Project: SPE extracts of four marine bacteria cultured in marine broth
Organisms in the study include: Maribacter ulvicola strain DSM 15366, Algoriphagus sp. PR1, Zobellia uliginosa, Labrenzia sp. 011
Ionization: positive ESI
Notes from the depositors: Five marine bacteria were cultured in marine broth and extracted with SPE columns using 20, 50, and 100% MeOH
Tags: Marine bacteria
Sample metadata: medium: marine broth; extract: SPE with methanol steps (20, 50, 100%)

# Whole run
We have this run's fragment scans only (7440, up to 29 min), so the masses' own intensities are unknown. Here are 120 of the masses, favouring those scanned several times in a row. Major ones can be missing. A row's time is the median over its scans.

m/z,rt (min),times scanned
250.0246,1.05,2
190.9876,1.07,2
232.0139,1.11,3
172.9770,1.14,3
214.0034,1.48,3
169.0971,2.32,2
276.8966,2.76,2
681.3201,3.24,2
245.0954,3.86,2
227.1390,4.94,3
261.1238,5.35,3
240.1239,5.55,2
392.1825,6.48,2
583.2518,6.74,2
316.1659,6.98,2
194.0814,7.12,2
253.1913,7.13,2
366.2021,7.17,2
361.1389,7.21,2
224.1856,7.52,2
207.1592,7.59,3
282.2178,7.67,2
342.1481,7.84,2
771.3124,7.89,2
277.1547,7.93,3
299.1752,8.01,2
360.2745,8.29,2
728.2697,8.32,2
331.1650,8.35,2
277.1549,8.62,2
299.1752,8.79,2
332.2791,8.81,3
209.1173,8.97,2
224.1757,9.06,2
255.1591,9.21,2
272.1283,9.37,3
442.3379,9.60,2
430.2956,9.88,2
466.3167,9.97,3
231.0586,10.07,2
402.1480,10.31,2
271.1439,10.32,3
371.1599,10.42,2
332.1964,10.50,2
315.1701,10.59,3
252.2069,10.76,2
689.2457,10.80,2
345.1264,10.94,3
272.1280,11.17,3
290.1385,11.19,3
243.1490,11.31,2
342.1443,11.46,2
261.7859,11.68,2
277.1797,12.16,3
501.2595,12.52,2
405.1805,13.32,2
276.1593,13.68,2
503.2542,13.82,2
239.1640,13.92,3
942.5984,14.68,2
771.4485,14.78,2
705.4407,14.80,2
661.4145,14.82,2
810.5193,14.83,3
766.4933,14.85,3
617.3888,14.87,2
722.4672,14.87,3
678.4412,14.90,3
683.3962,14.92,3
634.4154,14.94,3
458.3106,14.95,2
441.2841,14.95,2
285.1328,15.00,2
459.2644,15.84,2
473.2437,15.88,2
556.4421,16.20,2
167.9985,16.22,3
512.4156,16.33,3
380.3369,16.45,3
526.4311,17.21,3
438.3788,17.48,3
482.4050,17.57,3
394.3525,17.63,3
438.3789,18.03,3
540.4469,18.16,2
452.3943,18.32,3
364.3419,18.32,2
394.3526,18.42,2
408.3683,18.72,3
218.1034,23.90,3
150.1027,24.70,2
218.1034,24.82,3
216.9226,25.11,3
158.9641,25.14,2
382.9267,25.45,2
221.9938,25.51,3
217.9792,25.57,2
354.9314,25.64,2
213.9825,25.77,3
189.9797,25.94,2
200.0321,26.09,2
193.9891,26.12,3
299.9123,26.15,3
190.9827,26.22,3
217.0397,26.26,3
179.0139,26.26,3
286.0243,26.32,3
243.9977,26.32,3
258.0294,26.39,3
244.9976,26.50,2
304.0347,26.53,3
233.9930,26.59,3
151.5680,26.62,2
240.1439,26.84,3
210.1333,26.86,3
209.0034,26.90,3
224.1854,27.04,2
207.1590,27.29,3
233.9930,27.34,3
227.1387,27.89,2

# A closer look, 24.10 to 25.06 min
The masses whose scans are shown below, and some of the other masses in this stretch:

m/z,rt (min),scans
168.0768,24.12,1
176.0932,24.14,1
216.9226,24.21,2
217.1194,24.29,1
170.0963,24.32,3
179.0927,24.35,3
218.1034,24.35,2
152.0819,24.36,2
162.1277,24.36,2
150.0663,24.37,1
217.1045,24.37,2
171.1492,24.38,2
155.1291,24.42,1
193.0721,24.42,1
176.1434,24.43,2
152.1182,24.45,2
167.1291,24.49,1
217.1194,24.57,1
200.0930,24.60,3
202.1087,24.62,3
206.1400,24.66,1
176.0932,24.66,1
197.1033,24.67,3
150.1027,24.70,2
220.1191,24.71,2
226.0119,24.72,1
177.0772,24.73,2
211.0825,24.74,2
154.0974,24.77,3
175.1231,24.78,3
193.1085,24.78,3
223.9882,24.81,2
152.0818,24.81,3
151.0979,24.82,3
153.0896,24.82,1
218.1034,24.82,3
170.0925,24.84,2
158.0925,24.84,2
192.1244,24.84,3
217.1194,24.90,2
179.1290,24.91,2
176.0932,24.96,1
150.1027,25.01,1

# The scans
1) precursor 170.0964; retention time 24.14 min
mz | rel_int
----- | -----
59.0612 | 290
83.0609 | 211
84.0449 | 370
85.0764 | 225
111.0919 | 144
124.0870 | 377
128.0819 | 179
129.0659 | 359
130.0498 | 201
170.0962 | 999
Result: Composition C12H12N+; not identified further. Possibly formed in the source. Much of the strong signal is not assigned to this ion.

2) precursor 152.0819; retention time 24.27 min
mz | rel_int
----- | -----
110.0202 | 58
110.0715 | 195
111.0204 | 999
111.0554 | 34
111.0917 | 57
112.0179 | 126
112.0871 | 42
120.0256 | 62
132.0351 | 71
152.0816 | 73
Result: Tentative composition C7H10N3O+. Much of the strong signal is not assigned to this ion.

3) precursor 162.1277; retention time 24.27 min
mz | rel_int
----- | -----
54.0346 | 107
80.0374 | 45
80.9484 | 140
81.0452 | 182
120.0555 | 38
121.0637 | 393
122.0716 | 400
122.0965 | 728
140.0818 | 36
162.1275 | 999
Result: Tentative composition C11H16N+.

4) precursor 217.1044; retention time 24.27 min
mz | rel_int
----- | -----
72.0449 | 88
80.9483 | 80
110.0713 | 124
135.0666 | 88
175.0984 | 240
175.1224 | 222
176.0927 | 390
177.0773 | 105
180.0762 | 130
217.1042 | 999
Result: Formula: undetermined. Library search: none.

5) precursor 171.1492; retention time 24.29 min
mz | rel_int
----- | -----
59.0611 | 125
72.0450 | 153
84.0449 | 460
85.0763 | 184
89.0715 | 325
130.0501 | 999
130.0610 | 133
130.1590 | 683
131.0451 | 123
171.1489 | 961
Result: Tentative composition C9H19N2O+. This spectrum alone may not be enough to confirm it.

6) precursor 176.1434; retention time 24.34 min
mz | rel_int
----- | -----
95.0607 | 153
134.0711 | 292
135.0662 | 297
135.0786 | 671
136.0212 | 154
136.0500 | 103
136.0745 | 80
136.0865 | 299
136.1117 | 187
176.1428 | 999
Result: Tentative composition C12H18N+. This spectrum alone may not be enough to confirm it.

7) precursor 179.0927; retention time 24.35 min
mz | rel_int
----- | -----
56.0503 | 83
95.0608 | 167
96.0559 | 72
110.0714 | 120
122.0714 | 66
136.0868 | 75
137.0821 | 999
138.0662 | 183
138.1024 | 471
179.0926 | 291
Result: Likely formula C8H10N4O ([M+H]+, ion C8H11N4O+). Estimated probability 0.82.
Assigned peaks: 179.0926 precursor; 138.0662 C6H8N3O+ (loss of C2H3N); 137.0821 C6H9N4+ (loss of C2H2O); 136.0868 C7H10N3+ (loss of HNCO); 122.0714 C6H8N3+ (loss of C2H3NO); 110.0714 C5H8N3+ (loss of C3H3NO); 96.0559 C4H6N3+ (loss of C4H5NO); 95.0608 C5H7N2+ (loss of C3H4N2O); 56.0503 C3H6N+

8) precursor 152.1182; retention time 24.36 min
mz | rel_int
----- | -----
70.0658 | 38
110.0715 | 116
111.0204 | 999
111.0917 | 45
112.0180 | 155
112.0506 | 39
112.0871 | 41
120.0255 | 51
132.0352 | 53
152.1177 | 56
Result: Tentative composition C8H14N3+. This spectrum alone may not be enough to confirm it. Much of the strong signal is not assigned to this ion.

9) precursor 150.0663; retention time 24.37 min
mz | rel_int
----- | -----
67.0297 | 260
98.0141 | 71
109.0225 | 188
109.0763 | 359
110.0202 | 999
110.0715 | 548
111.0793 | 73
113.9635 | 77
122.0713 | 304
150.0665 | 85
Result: Tentative composition C7H8N3O+.

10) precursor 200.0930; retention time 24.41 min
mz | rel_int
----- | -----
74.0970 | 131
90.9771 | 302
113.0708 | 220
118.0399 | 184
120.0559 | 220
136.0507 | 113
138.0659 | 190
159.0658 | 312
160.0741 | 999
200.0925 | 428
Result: Tentative composition C10H10N5+. Estimated probability 0.53.
Assigned peaks: 200.0925 precursor; 160.0741 C8H8N4+•; 159.0658 C8H7N4+ (loss of C2H3N); 120.0559 C6H6N3+ (loss of C4H4N2); 118.0399 C6H4N3+ (loss of C4H6N2)

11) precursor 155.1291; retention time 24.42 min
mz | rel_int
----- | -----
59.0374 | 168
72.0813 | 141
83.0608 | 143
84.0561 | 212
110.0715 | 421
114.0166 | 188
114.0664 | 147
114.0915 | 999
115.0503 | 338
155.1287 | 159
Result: Likely formula C7H14N4 ([M+H]+, ion C7H15N4+).

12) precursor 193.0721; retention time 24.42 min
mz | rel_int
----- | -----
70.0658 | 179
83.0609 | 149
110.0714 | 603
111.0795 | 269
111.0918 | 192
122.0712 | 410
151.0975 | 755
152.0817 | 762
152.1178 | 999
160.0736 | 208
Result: Tentative composition C8H9N4O2+. This spectrum alone may not be enough to confirm it. Much of the strong signal is not assigned to this ion.

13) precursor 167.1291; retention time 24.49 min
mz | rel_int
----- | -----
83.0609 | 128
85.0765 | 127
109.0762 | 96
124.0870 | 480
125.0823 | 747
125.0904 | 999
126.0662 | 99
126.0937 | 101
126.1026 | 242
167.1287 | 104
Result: Composition C8H15N4+; not identified further. Estimated probability 0.99.
Assigned peaks: 167.1287 precursor; 126.1026 C6H12N3+ (loss of C2H3N); 125.0823 C5H9N4+ (loss of C3H6); 124.0870 C6H10N3+ (loss of C2H5N); 109.0762 C6H9N2+ (loss of C2H6N2); 85.0765 C4H9N2+ (loss of C4H6N2); 83.0609 C4H7N2+ (loss of C4H8N2)

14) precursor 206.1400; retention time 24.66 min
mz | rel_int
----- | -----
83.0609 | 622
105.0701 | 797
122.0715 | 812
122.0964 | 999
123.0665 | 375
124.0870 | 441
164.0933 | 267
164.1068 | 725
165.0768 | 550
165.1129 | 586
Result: Tentative composition C10H16N5+. This spectrum alone may not be enough to confirm it. Estimated probability 0.84.
Assigned peaks: 165.1129 C8H13N4+ (loss of C2H3N); 164.0933 C7H10N5+ (loss of C3H6); 124.0870 C6H10N3+ (loss of C4H6N2); 123.0665 C5H7N4+ (loss of C5H9N); 122.0964 C8H12N+ (loss of C2H4N4); 122.0715 C6H8N3+ (loss of C4H8N2); 83.0609 C4H7N2+

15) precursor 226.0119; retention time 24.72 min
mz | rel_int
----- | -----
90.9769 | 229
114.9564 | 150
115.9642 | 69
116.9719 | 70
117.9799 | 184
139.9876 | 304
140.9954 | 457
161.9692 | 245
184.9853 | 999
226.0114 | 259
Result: Likely inorganic or metal-containing ion. Estimated probability 0.80.

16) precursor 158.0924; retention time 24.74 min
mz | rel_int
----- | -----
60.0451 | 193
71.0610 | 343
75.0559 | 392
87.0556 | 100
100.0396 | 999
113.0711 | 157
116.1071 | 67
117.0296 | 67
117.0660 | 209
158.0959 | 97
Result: Composition C6H12N3O2+; not identified further. Estimated probability 0.99.
Assigned peaks: 117.0660 C4H9N2O2+ (loss of C2H3N); 113.0711 C5H9N2O+ (loss of CH3NO); 100.0396 C4H6NO2+ (loss of C2H6N2); 87.0556 C3H7N2O+ (loss of C3H5NO); 75.0559 C2H7N2O+ (loss of C4H5NO); 71.0610 C3H7N2+ (loss of C3H5NO2); 60.0451 C2H6NO+ (loss of C4H6N2O)

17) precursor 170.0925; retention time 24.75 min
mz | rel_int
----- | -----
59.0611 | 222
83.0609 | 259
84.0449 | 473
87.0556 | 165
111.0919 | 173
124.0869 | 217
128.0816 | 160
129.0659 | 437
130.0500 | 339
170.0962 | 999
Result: Neutral losses: C2H2O to 128.0816, CH2O2 to 124.0869. Small ions: 129.0659 C5H9N2O2+, 128.0816 C5H10N3O+, 111.0919 C6H11N2+, 87.0556 C3H7N2O+, 84.0449 C4H6NO+, 83.0609 C4H7N2+, 59.0611 C2H7N2+. Often a marker: 84.0449 (glutamate or glutamine fragment); isomers are possible. Formula: undetermined. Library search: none.

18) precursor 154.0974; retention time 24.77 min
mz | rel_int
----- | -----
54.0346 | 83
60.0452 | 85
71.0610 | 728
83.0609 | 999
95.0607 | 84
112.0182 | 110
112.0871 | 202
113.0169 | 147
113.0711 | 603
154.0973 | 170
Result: Composition C7H12N3O+; not identified further. Estimated probability 0.99.
Assigned peaks: 154.0973 precursor; 113.0711 C5H9N2O+ (loss of C2H3N); 112.0871 C5H10N3+ (loss of C2H2O); 95.0607 C5H7N2+ (loss of C2H5NO); 83.0609 C4H7N2+ (loss of C3H5NO); 71.0610 C3H7N2+ (loss of C4H5NO); 60.0452 C2H6NO+ (loss of C5H6N2); 54.0346 C3H4N+

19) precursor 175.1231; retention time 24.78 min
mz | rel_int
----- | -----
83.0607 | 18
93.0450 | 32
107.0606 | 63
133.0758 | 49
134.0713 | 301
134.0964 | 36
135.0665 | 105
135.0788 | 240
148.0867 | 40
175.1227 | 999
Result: Neutral losses: C3H6 to 133.0758, C5H8 to 107.0606. Small ions: 134.0964 C9H12N+, 133.0758 C8H9N2+, 107.0606 C6H7N2+, 93.0450 C5H5N2+, 83.0607 C4H7N2+. Formula: undetermined. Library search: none.

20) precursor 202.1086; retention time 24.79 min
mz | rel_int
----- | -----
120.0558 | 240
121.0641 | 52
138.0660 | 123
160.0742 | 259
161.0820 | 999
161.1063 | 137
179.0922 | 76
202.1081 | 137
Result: Composition C10H12N5+; not identified further. Estimated probability 0.99.
Assigned peaks: 202.1081 precursor; 161.0820 C8H9N4+ (loss of C2H3N); 160.0742 C8H8N4+•; 120.0558 C6H6N3+ (loss of C4H6N2)

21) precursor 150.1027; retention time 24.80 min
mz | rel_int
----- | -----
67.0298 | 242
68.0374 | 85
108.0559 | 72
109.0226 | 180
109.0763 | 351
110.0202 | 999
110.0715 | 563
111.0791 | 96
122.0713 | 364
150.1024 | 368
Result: Tentative composition C8H12N3+. Estimated probability 0.64.
Assigned peaks: 150.1024 precursor; 122.0713 C6H8N3+ (loss of C2H4); 110.0715 C5H8N3+ (loss of C3H4); 109.0763 C6H9N2+ (loss of C2H3N); 108.0559 C5H6N3+ (loss of C3H6); 67.0298 C3H3N2+ (loss of C5H9N)

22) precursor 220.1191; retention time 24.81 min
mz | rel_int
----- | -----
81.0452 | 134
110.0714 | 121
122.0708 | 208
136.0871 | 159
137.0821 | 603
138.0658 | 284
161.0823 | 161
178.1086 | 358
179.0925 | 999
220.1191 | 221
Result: Composition C10H14N5O+; not identified further. Estimated probability 0.99.
Assigned peaks: 220.1191 precursor; 179.0925 C8H11N4O+ (loss of C2H3N); 178.1086 C8H12N5+ (loss of C2H2O); 161.0823 C8H9N4+ (loss of C2H5NO); 138.0658 C6H8N3O+ (loss of C4H6N2); 137.0821 C6H9N4+ (loss of C4H5NO); 136.0871 C7H10N3+ (loss of C3H4N2O); 122.0708 C6H8N3+ (loss of C4H6N2O); 110.0714 C5H8N3+; 81.0452 C4H5N2+

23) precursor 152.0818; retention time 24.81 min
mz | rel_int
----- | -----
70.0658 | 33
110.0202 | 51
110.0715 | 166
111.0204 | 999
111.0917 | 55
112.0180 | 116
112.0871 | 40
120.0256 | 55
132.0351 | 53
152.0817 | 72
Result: Tentative composition C7H10N3O+. Much of the strong signal is not assigned to this ion.

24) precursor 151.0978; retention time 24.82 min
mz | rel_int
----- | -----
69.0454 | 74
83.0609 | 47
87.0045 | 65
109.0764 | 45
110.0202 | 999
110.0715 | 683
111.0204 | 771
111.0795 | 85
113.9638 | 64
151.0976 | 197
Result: Tentative composition C7H11N4+. Much of the strong signal is not assigned to this ion.

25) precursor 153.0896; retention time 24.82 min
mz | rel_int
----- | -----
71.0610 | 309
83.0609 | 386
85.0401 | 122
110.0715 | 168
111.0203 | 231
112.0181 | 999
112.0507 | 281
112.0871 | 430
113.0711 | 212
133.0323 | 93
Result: Small ions: 113.0711 C5H9N2O+, 85.0401 C3H5N2O+, 83.0609 C4H7N2+. Formula: undetermined. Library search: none.

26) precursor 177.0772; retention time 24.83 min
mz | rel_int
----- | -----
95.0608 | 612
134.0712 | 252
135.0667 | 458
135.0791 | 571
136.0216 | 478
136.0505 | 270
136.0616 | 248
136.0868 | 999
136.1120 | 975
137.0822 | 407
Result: Tentative composition C8H9N4O+. Estimated probability 0.60.
Assigned peaks: 136.0505 C6H6N3O+ (loss of C2H3N); 135.0791 C7H9N3+•; 135.0667 C6H7N4+ (loss of C2H2O); 134.0712 C7H8N3+ (loss of HNCO); 95.0608 C5H7N2+ (loss of C3H2N2O)

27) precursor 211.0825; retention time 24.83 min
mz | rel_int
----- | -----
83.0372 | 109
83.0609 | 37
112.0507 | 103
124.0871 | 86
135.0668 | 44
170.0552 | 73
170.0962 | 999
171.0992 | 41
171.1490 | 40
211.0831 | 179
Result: Small ions: 170.0552 C6H8N3O3+. Formula: undetermined. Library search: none.

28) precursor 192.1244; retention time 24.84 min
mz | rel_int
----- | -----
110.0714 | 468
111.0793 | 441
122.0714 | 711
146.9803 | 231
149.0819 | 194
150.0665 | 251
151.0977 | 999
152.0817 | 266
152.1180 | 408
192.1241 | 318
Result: Composition C9H14N5+; not identified further. Estimated probability 0.98.
Assigned peaks: 192.1241 precursor; 152.1180 C8H14N3+ (loss of CN2); 151.0977 C7H11N4+ (loss of C2H3N); 149.0819 C7H9N4+ (loss of C2H5N); 122.0714 C6H8N3+ (loss of C3H6N2); 110.0714 C5H8N3+ (loss of C4H6N2)

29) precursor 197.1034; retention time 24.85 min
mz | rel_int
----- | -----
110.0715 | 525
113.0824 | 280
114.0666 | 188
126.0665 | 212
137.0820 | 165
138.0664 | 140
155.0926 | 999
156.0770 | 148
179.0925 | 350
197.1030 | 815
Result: Likely formula C8H12N4O2 ([M+H]+, ion C8H13N4O2+). Estimated probability 0.84.
Assigned peaks: 197.1030 precursor; 179.0925 C8H11N4O+ (loss of H2O); 156.0770 C6H10N3O2+ (loss of C2H3N); 155.0926 C6H11N4O+ (loss of C2H2O); 138.0664 C6H8N3O+ (loss of C2H5NO); 137.0820 C6H9N4+ (loss of C2H4O2); 126.0665 C5H8N3O+ (loss of C3H5NO); 114.0666 C4H8N3O+ (loss of C4H5NO); 113.0824 C4H9N4+ (loss of C4H4O2); 110.0715 C5H8N3+ (loss of C3H5NO2)

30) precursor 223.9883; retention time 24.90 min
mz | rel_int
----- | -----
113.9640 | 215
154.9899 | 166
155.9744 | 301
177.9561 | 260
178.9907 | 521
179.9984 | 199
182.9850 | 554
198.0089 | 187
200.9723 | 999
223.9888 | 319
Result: Likely inorganic or metal-containing ion. Estimated probability 0.80.

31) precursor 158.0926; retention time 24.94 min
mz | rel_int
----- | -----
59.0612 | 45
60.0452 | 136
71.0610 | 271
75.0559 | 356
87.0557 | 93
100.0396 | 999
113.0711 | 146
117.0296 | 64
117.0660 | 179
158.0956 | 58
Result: Composition C6H12N3O2+; not identified further. Estimated probability 0.99.
Assigned peaks: 117.0660 C4H9N2O2+ (loss of C2H3N); 113.0711 C5H9N2O+ (loss of CH3NO); 100.0396 C4H6NO2+ (loss of C2H6N2); 87.0557 C3H7N2O+ (loss of C3H5NO); 75.0559 C2H7N2O+ (loss of C4H5NO); 71.0610 C3H7N2+ (loss of C3H5NO2); 60.0452 C2H6NO+ (loss of C4H6N2O); 59.0612 C2H7N2+ (loss of C4H5NO2)

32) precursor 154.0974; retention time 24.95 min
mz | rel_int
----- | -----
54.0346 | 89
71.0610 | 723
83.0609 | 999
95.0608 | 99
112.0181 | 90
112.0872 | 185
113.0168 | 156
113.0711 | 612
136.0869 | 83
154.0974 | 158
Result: Composition C7H12N3O+; not identified further. Estimated probability 0.99.
Assigned peaks: 154.0974 precursor; 136.0869 C7H10N3+ (loss of H2O); 113.0711 C5H9N2O+ (loss of C2H3N); 112.0872 C5H10N3+ (loss of C2H2O); 95.0608 C5H7N2+ (loss of C2H5NO); 83.0609 C4H7N2+ (loss of C3H5NO); 71.0610 C3H7N2+ (loss of C4H5NO); 54.0346 C3H4N+

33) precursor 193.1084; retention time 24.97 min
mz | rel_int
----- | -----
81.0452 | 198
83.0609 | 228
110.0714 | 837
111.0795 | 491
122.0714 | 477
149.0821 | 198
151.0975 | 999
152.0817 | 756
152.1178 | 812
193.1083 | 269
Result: Composition C9H13N4O+; not identified further. This ion alone may not settle the call. Estimated probability 0.91.
Assigned peaks: 193.1083 precursor; 152.0817 C7H10N3O+ (loss of C2H3N); 151.0975 C7H11N4+ (loss of C2H2O); 149.0821 C7H9N4+ (loss of C2H4O); 122.0714 C6H8N3+ (loss of C3H5NO); 110.0714 C5H8N3+ (loss of C4H5NO); 83.0609 C4H7N2+; 81.0452 C4H5N2+

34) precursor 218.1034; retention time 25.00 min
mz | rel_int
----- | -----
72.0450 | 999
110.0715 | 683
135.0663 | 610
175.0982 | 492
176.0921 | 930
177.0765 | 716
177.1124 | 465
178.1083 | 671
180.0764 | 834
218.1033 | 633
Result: Neutral losses: C2H2O to 176.0921, HNCO to 175.0982, C6H10O4 to 72.0450. Small ions: 72.0450 C3H6NO+. Formula: undetermined. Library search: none.

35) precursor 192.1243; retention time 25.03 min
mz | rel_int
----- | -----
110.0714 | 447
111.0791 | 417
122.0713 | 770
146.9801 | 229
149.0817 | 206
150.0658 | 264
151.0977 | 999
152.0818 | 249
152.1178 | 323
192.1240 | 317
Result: Composition C9H14N5+; not identified further. Estimated probability 0.98.
Assigned peaks: 192.1240 precursor; 152.1178 C8H14N3+ (loss of CN2); 151.0977 C7H11N4+ (loss of C2H3N); 149.0817 C7H9N4+ (loss of C2H5N); 122.0713 C6H8N3+ (loss of C3H6N2); 110.0714 C5H8N3+ (loss of C4H6N2)

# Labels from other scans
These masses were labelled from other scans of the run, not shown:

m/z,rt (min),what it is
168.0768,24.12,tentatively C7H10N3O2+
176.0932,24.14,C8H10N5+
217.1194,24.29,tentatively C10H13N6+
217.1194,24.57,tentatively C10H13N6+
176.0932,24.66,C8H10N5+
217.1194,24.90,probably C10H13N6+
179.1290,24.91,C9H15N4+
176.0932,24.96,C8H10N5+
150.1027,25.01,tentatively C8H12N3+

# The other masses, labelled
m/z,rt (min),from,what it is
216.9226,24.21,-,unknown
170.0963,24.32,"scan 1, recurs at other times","probably C12H12N+ (the spectrum may be mixed) (perhaps background, or a peak's tail)"
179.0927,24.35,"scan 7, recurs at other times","probably C8H10N4O [M+H]+ (perhaps background, or a peak's tail)"
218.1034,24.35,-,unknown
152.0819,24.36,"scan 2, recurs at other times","tentatively C7H10N3O+ (the spectrum may be mixed) (perhaps background, or a peak's tail)"
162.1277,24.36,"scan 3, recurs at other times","tentatively C11H16N+ (perhaps background, or a peak's tail)"
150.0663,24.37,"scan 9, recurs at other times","tentatively C7H8N3O+ (perhaps background, or a peak's tail)"
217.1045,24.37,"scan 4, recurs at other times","unknown (perhaps background, or a peak's tail)"
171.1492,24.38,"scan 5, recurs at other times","tentatively C9H19N2O+ (perhaps background, or a peak's tail)"
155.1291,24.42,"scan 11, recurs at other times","probably C7H14N4 [M+H]+ (perhaps background, or a peak's tail)"
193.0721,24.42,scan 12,tentatively C8H9N4O2+ (the spectrum may be mixed)
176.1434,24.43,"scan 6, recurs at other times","tentatively C12H18N+ (perhaps background, or a peak's tail)"
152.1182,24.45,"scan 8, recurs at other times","tentatively C8H14N3+ (the spectrum may be mixed) (perhaps background, or a peak's tail)"
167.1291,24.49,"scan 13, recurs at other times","C8H15N4+ (perhaps background, or a peak's tail)"
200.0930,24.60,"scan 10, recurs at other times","tentatively C10H10N5+ (perhaps background, or a peak's tail)"
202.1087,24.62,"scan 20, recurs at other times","C10H12N5+ (perhaps background, or a peak's tail)"
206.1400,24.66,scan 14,tentatively C10H16N5+
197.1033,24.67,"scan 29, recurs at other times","probably C8H12N4O2 [M+H]+ (perhaps background, or a peak's tail)"
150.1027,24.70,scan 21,tentatively C8H12N3+
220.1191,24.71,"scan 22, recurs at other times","C10H14N5O+ (perhaps background, or a peak's tail)"
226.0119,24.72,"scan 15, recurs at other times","probably an inorganic or metal-containing ion (perhaps background, or a peak's tail)"
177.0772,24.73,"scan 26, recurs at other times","tentatively C8H9N4O+ (perhaps background, or a peak's tail)"
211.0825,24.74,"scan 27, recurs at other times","unknown (perhaps background, or a peak's tail)"
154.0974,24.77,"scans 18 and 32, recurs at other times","C7H12N3O+ (perhaps background, or a peak's tail)"
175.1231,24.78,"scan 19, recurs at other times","unknown (perhaps background, or a peak's tail)"
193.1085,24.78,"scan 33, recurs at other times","probably C9H13N4O+ (perhaps background, or a peak's tail)"
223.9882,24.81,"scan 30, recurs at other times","probably an inorganic or metal-containing ion (perhaps background, or a peak's tail)"
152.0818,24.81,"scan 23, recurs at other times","tentatively C7H10N3O+ (the spectrum may be mixed) (perhaps background, or a peak's tail)"
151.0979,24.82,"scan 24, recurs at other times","tentatively C7H11N4+ (the spectrum may be mixed) (perhaps background, or a peak's tail)"
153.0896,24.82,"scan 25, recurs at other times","unknown (perhaps background, or a peak's tail)"
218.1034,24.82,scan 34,unknown
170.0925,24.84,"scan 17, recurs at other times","unknown (perhaps background, or a peak's tail)"
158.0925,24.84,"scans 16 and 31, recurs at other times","C6H12N3O2+ (perhaps background, or a peak's tail)"
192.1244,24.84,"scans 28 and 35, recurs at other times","C9H14N5+ (perhaps background, or a peak's tail)"